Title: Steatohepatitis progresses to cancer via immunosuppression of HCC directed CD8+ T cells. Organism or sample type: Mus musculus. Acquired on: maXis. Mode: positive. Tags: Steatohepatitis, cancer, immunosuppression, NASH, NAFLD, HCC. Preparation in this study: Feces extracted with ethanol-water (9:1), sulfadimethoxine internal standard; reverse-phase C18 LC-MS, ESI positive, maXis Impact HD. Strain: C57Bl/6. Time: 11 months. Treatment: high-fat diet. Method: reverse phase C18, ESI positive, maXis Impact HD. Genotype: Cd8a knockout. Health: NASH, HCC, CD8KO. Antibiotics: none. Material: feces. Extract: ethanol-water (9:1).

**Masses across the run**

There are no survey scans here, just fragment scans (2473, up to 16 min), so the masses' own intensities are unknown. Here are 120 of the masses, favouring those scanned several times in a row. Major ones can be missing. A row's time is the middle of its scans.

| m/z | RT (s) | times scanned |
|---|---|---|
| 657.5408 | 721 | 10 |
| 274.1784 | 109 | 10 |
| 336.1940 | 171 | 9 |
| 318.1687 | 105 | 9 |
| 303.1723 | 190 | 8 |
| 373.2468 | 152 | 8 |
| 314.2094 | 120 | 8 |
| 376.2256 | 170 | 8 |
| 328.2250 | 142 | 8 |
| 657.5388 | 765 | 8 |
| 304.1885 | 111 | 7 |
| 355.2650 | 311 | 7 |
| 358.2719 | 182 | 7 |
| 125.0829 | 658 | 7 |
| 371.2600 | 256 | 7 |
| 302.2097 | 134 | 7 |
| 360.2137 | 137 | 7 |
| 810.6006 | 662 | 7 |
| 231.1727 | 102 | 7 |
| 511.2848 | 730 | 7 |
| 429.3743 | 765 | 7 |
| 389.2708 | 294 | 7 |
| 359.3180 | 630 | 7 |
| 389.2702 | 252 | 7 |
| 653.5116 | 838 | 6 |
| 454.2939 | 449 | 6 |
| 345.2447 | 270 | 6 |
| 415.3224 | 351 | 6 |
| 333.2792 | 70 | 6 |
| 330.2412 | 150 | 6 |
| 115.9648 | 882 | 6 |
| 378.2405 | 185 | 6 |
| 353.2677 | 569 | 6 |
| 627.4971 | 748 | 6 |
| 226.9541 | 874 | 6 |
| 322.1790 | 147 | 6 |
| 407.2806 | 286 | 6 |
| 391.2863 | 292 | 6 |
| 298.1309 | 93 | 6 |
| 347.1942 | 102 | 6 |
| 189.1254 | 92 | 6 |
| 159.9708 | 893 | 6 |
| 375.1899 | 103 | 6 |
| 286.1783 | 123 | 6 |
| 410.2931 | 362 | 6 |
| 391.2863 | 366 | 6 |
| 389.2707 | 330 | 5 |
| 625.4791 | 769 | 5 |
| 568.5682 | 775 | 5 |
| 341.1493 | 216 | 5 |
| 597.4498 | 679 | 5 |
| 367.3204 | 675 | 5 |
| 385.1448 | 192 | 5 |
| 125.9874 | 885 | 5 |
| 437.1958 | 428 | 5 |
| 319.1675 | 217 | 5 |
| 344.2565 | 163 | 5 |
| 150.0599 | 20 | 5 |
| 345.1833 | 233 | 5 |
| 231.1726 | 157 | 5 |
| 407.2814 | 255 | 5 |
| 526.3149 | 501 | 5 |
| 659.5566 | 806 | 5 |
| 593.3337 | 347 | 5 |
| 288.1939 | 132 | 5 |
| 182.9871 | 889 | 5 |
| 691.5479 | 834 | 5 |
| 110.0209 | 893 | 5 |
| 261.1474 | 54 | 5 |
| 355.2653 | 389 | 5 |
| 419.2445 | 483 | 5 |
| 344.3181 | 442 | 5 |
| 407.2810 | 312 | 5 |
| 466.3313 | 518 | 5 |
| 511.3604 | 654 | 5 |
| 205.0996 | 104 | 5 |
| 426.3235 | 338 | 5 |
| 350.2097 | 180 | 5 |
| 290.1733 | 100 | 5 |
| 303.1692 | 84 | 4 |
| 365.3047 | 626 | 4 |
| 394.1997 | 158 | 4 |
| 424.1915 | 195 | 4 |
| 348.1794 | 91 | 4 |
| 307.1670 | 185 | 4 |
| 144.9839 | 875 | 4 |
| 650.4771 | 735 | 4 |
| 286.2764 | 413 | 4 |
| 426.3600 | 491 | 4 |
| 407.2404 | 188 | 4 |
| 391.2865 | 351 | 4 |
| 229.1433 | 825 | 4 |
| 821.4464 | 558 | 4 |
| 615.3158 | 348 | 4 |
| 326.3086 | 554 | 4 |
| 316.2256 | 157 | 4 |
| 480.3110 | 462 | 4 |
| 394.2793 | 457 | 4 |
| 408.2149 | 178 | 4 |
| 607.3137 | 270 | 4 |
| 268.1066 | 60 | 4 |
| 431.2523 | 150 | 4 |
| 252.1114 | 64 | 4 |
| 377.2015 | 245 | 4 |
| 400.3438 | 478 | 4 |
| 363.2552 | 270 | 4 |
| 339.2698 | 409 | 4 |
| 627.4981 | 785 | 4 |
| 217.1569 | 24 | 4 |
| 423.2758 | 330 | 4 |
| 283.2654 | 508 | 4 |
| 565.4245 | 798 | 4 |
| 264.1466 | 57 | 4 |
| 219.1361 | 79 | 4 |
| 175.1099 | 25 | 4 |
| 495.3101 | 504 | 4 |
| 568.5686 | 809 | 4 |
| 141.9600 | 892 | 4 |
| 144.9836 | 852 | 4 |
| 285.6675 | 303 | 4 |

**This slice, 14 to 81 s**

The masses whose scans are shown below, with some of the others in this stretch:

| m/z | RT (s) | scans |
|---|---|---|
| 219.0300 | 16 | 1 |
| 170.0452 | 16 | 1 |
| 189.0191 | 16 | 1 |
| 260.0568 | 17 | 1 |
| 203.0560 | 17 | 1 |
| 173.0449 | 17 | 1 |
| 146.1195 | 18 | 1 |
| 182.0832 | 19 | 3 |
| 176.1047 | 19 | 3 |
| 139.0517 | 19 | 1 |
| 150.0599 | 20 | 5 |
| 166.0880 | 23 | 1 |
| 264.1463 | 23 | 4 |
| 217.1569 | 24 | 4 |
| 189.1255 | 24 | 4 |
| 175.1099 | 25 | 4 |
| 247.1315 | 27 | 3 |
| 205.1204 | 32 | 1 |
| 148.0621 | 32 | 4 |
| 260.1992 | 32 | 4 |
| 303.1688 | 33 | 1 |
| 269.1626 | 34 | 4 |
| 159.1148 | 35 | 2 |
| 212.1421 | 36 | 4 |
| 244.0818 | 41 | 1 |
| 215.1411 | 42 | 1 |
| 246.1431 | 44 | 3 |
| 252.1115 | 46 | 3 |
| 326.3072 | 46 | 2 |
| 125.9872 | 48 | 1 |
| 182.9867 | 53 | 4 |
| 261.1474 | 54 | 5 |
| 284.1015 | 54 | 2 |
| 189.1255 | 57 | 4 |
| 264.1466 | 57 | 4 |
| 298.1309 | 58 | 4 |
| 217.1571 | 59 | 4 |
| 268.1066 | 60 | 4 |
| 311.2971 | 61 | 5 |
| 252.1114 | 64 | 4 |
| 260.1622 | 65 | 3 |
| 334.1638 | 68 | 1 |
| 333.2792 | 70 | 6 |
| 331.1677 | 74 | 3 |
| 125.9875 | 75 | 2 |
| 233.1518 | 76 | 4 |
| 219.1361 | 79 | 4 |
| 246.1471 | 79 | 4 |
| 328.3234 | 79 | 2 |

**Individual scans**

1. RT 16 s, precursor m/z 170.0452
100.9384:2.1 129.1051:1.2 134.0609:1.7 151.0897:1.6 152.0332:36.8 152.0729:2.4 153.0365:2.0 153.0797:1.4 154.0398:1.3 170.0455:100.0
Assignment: Candidate ion formulas, none certain: C7H8NO4+ 0.90. The first would be C7H7NO4 as [M+H]+. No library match.

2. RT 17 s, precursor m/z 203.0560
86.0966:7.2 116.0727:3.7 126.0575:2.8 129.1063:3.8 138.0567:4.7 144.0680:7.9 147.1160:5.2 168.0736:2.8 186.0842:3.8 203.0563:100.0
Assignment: By mass alone: 86.0966 C5H12N+. No confident formula. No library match.

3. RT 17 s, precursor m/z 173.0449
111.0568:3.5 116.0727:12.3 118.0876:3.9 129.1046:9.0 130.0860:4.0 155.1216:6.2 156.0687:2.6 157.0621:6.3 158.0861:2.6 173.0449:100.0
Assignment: No confident formula. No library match.

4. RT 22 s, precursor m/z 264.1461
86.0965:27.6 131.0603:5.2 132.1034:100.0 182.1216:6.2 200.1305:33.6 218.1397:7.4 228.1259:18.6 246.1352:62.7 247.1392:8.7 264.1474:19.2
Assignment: Assigned ions: 246.1352 C11H20NO5+, 132.1034 C6H14NO2+. Likely formula C11H21NO6 ([M+H]+, ion C11H22NO6+). Confidence 0.98. Class: Carboxylic acids and derivatives.
Structure candidates for C11H21NO6 [M+H]+, most likely first:
- CC(C)CC(NCC(=O)C(O)C(O)CO)C(=O)O, p=8%
- CC(C)CC(NC1OC(CO)C(O)C1O)C(=O)O (in silico), p=3%
- CC(C)CC(NC(=O)CC(O)C(O)CO)C(=O)O (in silico), p=3%
- not listed, p=86%

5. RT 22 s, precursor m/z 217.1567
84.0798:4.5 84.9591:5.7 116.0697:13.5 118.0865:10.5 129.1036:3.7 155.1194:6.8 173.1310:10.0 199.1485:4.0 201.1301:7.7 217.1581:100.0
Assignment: By mass alone: 155.1194 C8H15N2O+, 129.1036 C6H13N2O+, 118.0865 C5H12NO2+. No confident formula. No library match.

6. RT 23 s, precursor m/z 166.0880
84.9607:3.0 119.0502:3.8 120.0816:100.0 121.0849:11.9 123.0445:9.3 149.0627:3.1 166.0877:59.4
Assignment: [M+H]+, C9H11NO2, NC(Cc1ccccc1)C(=O)O, Phenylalanine [level 2]

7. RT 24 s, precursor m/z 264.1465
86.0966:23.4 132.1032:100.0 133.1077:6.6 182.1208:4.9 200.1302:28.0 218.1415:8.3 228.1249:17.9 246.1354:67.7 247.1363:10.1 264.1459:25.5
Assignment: Assigned ions: 246.1354 C11H20NO5+, 132.1032 C6H14NO2+. Likely formula C11H21NO6 ([M+H]+, ion C11H22NO6+). Confidence 0.97. Class: Carboxylic acids and derivatives.
Structure candidates for C11H21NO6 [M+H]+, most likely first:
- CC(C)CC(NCC(=O)C(O)C(O)CO)C(=O)O, p=8%
- CC(C)CC(NC1OC(CO)C(O)C1O)C(=O)O (in silico), p=3%
- CC(C)CC(NC(=O)CC(O)C(O)CO)C(=O)O (in silico), p=3%
- not listed, p=86%

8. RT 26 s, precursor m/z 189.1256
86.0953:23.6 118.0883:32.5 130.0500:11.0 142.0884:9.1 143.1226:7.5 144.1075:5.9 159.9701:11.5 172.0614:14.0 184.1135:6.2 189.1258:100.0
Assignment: No confident formula. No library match.

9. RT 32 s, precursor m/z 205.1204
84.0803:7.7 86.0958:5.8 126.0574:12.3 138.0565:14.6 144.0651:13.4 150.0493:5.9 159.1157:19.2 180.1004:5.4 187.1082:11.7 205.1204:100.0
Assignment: Neutral losses: H2O to 187.1082, CH2O2 to 159.1157. Best ion formula, uncertain: C8H17N2O4+. A better scan would help confirm this.

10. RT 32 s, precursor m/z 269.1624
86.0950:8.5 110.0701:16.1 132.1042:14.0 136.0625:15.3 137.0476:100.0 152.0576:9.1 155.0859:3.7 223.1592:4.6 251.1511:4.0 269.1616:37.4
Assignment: Likely formula C12H20N4O3 ([M+H]+, ion C12H21N4O3+). Confidence 0.92.
Structure candidates for C12H20N4O3 [M+H]+, most likely first:
- Histidinyl-Isoleucine, CCC(C)C(NC(=O)C(N)Cc1c[nH]cn1)C(=O)O, p=11%
- Histidinyl-Leucine, CC(C)CC(NC(=O)C(N)Cc1c[nH]cn1)C(=O)O, p=10%
- not listed, p=79%

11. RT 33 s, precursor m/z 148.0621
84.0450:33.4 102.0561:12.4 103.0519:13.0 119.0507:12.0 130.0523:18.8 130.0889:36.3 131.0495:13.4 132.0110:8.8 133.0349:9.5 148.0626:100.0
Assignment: Neutral losses: H2O to 130.0523, CH2O2 to 102.0561, CH2O2 + H2O to 84.0450. By mass alone: 102.0561 C4H8NO2+, 84.0450 C4H6NO+. No confident formula. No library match.

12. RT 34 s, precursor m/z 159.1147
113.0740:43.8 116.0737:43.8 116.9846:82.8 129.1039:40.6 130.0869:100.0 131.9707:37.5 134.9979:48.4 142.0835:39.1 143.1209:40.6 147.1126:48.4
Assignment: Neutral losses: CH2O to 129.1039, C2H6O to 113.0740. By mass alone: 129.1039 C6H13N2O+. No confident formula. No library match.

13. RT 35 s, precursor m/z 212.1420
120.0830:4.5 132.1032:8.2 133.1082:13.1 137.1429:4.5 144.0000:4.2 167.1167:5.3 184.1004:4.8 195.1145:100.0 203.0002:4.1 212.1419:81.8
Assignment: Neutral losses: NH3 to 195.1145. By mass alone: 132.1032 C6H14NO2+. Candidate ion formulas, none certain: C8H23NO3P+ 0.43. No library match.

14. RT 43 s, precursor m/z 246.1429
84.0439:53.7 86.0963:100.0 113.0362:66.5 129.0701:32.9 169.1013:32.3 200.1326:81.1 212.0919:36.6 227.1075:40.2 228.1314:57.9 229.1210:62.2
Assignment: Neutral losses: H2O to 228.1314. By mass alone: 86.0963 C5H12N+. No confident formula. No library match.

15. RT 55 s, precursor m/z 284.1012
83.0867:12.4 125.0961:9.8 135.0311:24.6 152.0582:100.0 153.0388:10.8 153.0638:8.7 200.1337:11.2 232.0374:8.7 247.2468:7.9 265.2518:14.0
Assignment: Neutral losses: C5H8O4 to 152.0582. Fragments: 135.0311 C5H3N4O+, 83.0867 C6H11+. Best ion formula, uncertain: C10H14N5O5+. Confidence 0.59.

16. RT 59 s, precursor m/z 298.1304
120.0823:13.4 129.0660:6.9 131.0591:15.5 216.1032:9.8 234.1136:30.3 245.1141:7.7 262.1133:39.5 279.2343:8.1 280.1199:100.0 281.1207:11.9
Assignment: Neutral losses: H2O to 280.1199, CH2O2 + H2O to 234.1136. The ion is C14H20NO6+. A better scan would help confirm this. Confidence 0.93.

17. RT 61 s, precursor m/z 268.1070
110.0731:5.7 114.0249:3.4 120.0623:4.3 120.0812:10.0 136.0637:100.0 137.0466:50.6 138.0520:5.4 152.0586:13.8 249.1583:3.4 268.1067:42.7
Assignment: Neutral losses: C5H8O4 to 136.0637. Likely formula C10H13N5O4 ([M+H]+, ion C10H14N5O4+). A better scan would help confirm this. Confidence 0.81.
Structure candidates for C10H13N5O4 [M+H]+, most likely first:
- Adenosine, Nc1ncnc2c1ncn2C1OC(CO)C(O)C1O, p=13%
- Nc1nc(=O)c2ncn(C3OC(CO)CC3O)c2[nH]1, p=5%
- not listed, p=82%

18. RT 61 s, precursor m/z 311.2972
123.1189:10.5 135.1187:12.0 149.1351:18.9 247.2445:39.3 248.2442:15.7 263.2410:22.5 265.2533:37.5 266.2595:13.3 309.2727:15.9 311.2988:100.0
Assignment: Neutral losses: C2H6O to 265.2533. No confident formula. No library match.

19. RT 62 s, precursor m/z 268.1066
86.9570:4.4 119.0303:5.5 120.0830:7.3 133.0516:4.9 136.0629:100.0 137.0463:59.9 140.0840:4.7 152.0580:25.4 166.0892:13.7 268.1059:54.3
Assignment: Neutral losses: C5H8O4 to 136.0629. Best ion formula, uncertain: C10H14N5O4+. Confidence 0.68.
Structure candidates for C10H13N5O4 [M+H]+, most likely first:
- Adenosine, Nc1ncnc2c1ncn2C1OC(CO)C(O)C1O, p=26%
- not listed, p=74%

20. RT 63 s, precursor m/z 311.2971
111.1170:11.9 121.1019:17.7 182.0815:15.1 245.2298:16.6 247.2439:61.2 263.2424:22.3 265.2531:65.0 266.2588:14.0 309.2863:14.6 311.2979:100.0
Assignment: Neutral losses: C2H6O to 265.2531. By mass alone: 111.1170 C8H15+. No confident formula. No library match.

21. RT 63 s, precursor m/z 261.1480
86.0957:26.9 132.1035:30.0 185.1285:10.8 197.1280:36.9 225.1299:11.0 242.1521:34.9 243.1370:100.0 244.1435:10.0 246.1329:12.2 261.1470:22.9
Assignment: Neutral losses: H2O to 243.1370, C5H7NO3 to 132.1035. By mass alone: 132.1035 C6H14NO2+, 86.0957 C5H12N+. No confident formula. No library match.

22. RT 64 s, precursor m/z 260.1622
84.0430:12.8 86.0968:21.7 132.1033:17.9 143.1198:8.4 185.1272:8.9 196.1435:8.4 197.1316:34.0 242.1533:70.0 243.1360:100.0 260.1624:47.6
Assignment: Assigned ions: 243.1360 C11H19N2O4+, 132.1033 C6H14NO2+, 86.0968 C5H12N+. Likely formula C11H21N3O4 ([M+H]+, ion C11H22N3O4+). Confidence 0.95.

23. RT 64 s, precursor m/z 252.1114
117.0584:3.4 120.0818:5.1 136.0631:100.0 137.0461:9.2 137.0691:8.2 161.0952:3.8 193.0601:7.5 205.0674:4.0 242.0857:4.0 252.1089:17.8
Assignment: Assigned product ions: 193.0601 C9H9N2O3+, 137.0461 C5H5N4O+, 120.0818 C8H10N+. Tentatively Deoxyadenosine, Nc1ncnc2c1ncn2C1CC(O)C(CO)O1 (C10H13N5O3, [M+H]+). Confidence 0.51.
Structure candidates for C10H13N5O3 [M+H]+, most likely first:
- Deoxyadenosine, Nc1ncnc2c1ncn2C1CC(O)C(CO)O1, p=51%
- cordycepin, Nc1ncnc2c1ncn2C1OC(CO)CC1O, p=10%
- 5'-deoxyadenosine, CC1OC(n2cnc3c(N)ncnc32)C(O)C1O, p=7%
- not listed, p=32%

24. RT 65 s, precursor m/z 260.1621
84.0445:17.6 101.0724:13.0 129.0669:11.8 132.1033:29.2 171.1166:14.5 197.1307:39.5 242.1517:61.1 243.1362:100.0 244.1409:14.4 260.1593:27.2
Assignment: Fragment formulas: 243.1362 C11H19N2O4+, 242.1517 C11H20N3O3+, 132.1033 C6H14NO2+, 84.0445 C4H6NO+. Likely formula C11H21N3O4 ([M+H]+, ion C11H22N3O4+). Confidence 0.95.

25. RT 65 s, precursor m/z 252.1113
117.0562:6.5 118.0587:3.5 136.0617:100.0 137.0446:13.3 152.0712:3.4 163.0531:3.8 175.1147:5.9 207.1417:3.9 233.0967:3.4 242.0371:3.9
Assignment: Likely formula C10H13N5O3 ([M+H]+, ion C10H14N5O3+). Confidence 0.92.
Structure candidates for C10H13N5O3 [M+H]+, most likely first:
- cordycepin, Nc1ncnc2c1ncn2C1OC(CO)CC1O, p=7%
- Deoxyadenosine, Nc1ncnc2c1ncn2C1CC(O)C(CO)O1, p=4%
- 5'-deoxyadenosine, CC1OC(n2cnc3c(N)ncnc32)C(O)C1O, p=4%
- not listed, p=85%

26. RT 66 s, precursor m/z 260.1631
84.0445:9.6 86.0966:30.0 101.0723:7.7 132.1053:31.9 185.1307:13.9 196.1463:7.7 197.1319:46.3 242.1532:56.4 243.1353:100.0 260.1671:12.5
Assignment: Neutral losses: NH3 to 243.1353, H2O to 242.1532, C2H5NO2 to 185.1307. The ion is C11H22N3O4+. A better scan would help confirm this.

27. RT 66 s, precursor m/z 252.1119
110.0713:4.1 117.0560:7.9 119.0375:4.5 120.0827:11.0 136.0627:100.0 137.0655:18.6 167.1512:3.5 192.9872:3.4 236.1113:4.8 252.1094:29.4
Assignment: Tentatively Deoxyadenosine, Nc1ncnc2c1ncn2C1CC(O)C(CO)O1 or a related isomer (C10H13N5O3, [M+H]+). A better scan would help confirm this. Confidence 0.64.
Structure candidates for C10H13N5O3 [M+H]+, most likely first:
- Deoxyadenosine, Nc1ncnc2c1ncn2C1CC(O)C(CO)O1, p=49%
- 5'-deoxyadenosine, CC1OC(n2cnc3c(N)ncnc32)C(O)C1O, p=4%
- cordycepin, Nc1ncnc2c1ncn2C1OC(CO)CC1O, p=3%
- not listed, p=44%

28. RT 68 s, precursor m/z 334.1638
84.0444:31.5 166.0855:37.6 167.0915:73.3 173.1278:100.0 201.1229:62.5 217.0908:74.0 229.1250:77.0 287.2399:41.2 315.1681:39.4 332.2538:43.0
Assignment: Best ion formula, uncertain: C13H24N3O7+. A better scan would help confirm this.

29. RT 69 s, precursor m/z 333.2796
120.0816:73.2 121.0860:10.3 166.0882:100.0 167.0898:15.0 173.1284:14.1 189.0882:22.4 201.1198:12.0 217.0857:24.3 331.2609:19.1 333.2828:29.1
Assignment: No confident formula. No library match.

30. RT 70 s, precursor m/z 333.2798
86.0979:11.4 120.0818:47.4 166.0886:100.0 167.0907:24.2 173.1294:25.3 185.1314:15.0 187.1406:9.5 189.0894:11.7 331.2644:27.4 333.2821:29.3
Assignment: By mass alone: 86.0979 C5H12N+. No confident formula. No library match.

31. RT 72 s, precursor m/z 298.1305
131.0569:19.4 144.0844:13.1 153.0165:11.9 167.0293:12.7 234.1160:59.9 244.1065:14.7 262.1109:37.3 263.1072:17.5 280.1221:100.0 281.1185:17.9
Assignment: Neutral losses: H2O to 280.1221, 2 H2O to 262.1109, CH2O2 + H2O to 234.1160. The ion is C14H20NO6+. A better scan would help confirm this.

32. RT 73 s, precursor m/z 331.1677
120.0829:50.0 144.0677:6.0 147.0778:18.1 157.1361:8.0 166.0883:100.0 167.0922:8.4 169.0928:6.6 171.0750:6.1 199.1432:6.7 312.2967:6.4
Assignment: Fragment formulas: 199.1432 C10H19N2O2+, 171.0750 C7H11N2O3+, 147.0778 C5H11N2O3+. Best ion formula, uncertain: C18H23N2O4+. Much of the strong signal is not assigned to this ion.

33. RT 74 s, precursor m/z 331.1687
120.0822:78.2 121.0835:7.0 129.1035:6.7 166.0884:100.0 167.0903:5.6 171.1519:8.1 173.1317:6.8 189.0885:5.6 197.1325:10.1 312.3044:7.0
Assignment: The ion is C18H23N2O4+. A better scan would help confirm this.

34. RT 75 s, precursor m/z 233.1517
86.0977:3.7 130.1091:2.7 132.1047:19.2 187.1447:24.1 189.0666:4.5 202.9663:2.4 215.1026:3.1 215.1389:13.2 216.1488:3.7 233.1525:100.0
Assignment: Neutral losses: CH2O2 to 187.1447. By mass alone: 86.0977 C5H12N+. No confident formula. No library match.

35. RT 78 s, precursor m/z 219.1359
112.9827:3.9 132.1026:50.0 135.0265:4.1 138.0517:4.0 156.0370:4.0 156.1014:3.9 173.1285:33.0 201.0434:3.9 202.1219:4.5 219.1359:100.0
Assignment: Peaks explained: 173.1285 C8H17N2O2+, 156.1014 C8H14NO2+, 132.1026 C6H14NO2+. Likely formula C9H18N2O4 ([M+H]+, ion C9H19N2O4+). Confidence 0.83.
Structure candidates for C9H18N2O4 [M+H]+, most likely first:
- Serylleucine, CC(C)CC(NC(=O)C(N)CO)C(=O)O, p=22%
- CC(C)CC(NC(=O)C(O)CN)C(=O)O, p=7%
- not listed, p=71%

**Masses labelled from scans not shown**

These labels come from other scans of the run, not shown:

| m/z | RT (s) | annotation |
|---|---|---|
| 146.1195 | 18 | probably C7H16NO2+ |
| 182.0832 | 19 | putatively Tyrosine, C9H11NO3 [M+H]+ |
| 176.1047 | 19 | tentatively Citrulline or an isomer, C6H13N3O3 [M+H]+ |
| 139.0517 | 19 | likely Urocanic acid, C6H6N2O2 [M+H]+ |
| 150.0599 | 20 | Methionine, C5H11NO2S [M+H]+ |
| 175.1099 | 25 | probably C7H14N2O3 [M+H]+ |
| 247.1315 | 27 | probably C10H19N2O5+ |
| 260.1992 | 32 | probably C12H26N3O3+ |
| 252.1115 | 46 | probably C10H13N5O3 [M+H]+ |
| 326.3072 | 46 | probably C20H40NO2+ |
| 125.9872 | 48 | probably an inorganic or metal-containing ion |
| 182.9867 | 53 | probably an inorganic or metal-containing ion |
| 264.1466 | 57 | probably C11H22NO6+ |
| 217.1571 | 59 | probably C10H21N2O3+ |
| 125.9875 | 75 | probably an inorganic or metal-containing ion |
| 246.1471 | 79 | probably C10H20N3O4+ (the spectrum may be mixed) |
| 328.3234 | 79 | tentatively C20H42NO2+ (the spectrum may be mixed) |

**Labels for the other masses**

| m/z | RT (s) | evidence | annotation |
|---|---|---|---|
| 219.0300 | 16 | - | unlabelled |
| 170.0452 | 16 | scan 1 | unlabelled |
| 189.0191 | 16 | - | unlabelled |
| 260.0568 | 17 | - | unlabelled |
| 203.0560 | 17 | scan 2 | unlabelled |
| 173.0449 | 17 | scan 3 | unlabelled |
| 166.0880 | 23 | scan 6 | putatively Phenylalanine, C9H11NO2 [M+H]+ |
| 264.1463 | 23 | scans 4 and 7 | probably C11H21NO6 [M+H]+ |
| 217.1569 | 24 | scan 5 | unlabelled |
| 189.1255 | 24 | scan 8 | unlabelled |
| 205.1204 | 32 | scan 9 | tentatively C8H17N2O4+ |
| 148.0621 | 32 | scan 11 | unlabelled |
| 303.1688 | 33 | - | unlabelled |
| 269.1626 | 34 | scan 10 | probably C12H20N4O3 [M+H]+ |
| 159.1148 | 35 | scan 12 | unlabelled |
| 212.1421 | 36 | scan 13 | unlabelled |
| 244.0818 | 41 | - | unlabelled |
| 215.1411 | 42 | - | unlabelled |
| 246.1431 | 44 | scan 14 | unlabelled |
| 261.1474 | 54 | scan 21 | unlabelled |
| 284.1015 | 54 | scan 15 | tentatively C10H14N5O5+ |
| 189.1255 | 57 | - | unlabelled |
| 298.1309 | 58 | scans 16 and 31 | probably C14H20NO6+ |
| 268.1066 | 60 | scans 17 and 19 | probably C10H13N5O4 [M+H]+ |
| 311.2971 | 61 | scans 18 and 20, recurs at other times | unlabelled (perhaps background, or a peak's tail) |
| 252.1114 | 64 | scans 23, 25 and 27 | tentatively Deoxyadenosine, C10H13N5O3 [M+H]+ |
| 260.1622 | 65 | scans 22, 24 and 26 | probably C11H21N3O4 [M+H]+ |
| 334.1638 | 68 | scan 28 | tentatively C13H24N3O7+ |
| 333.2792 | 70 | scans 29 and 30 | unlabelled |
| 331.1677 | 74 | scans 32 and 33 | tentatively C18H23N2O4+ (the spectrum may be mixed) |
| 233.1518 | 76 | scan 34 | unlabelled |
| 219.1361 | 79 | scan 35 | probably C9H18N2O4 [M+H]+ |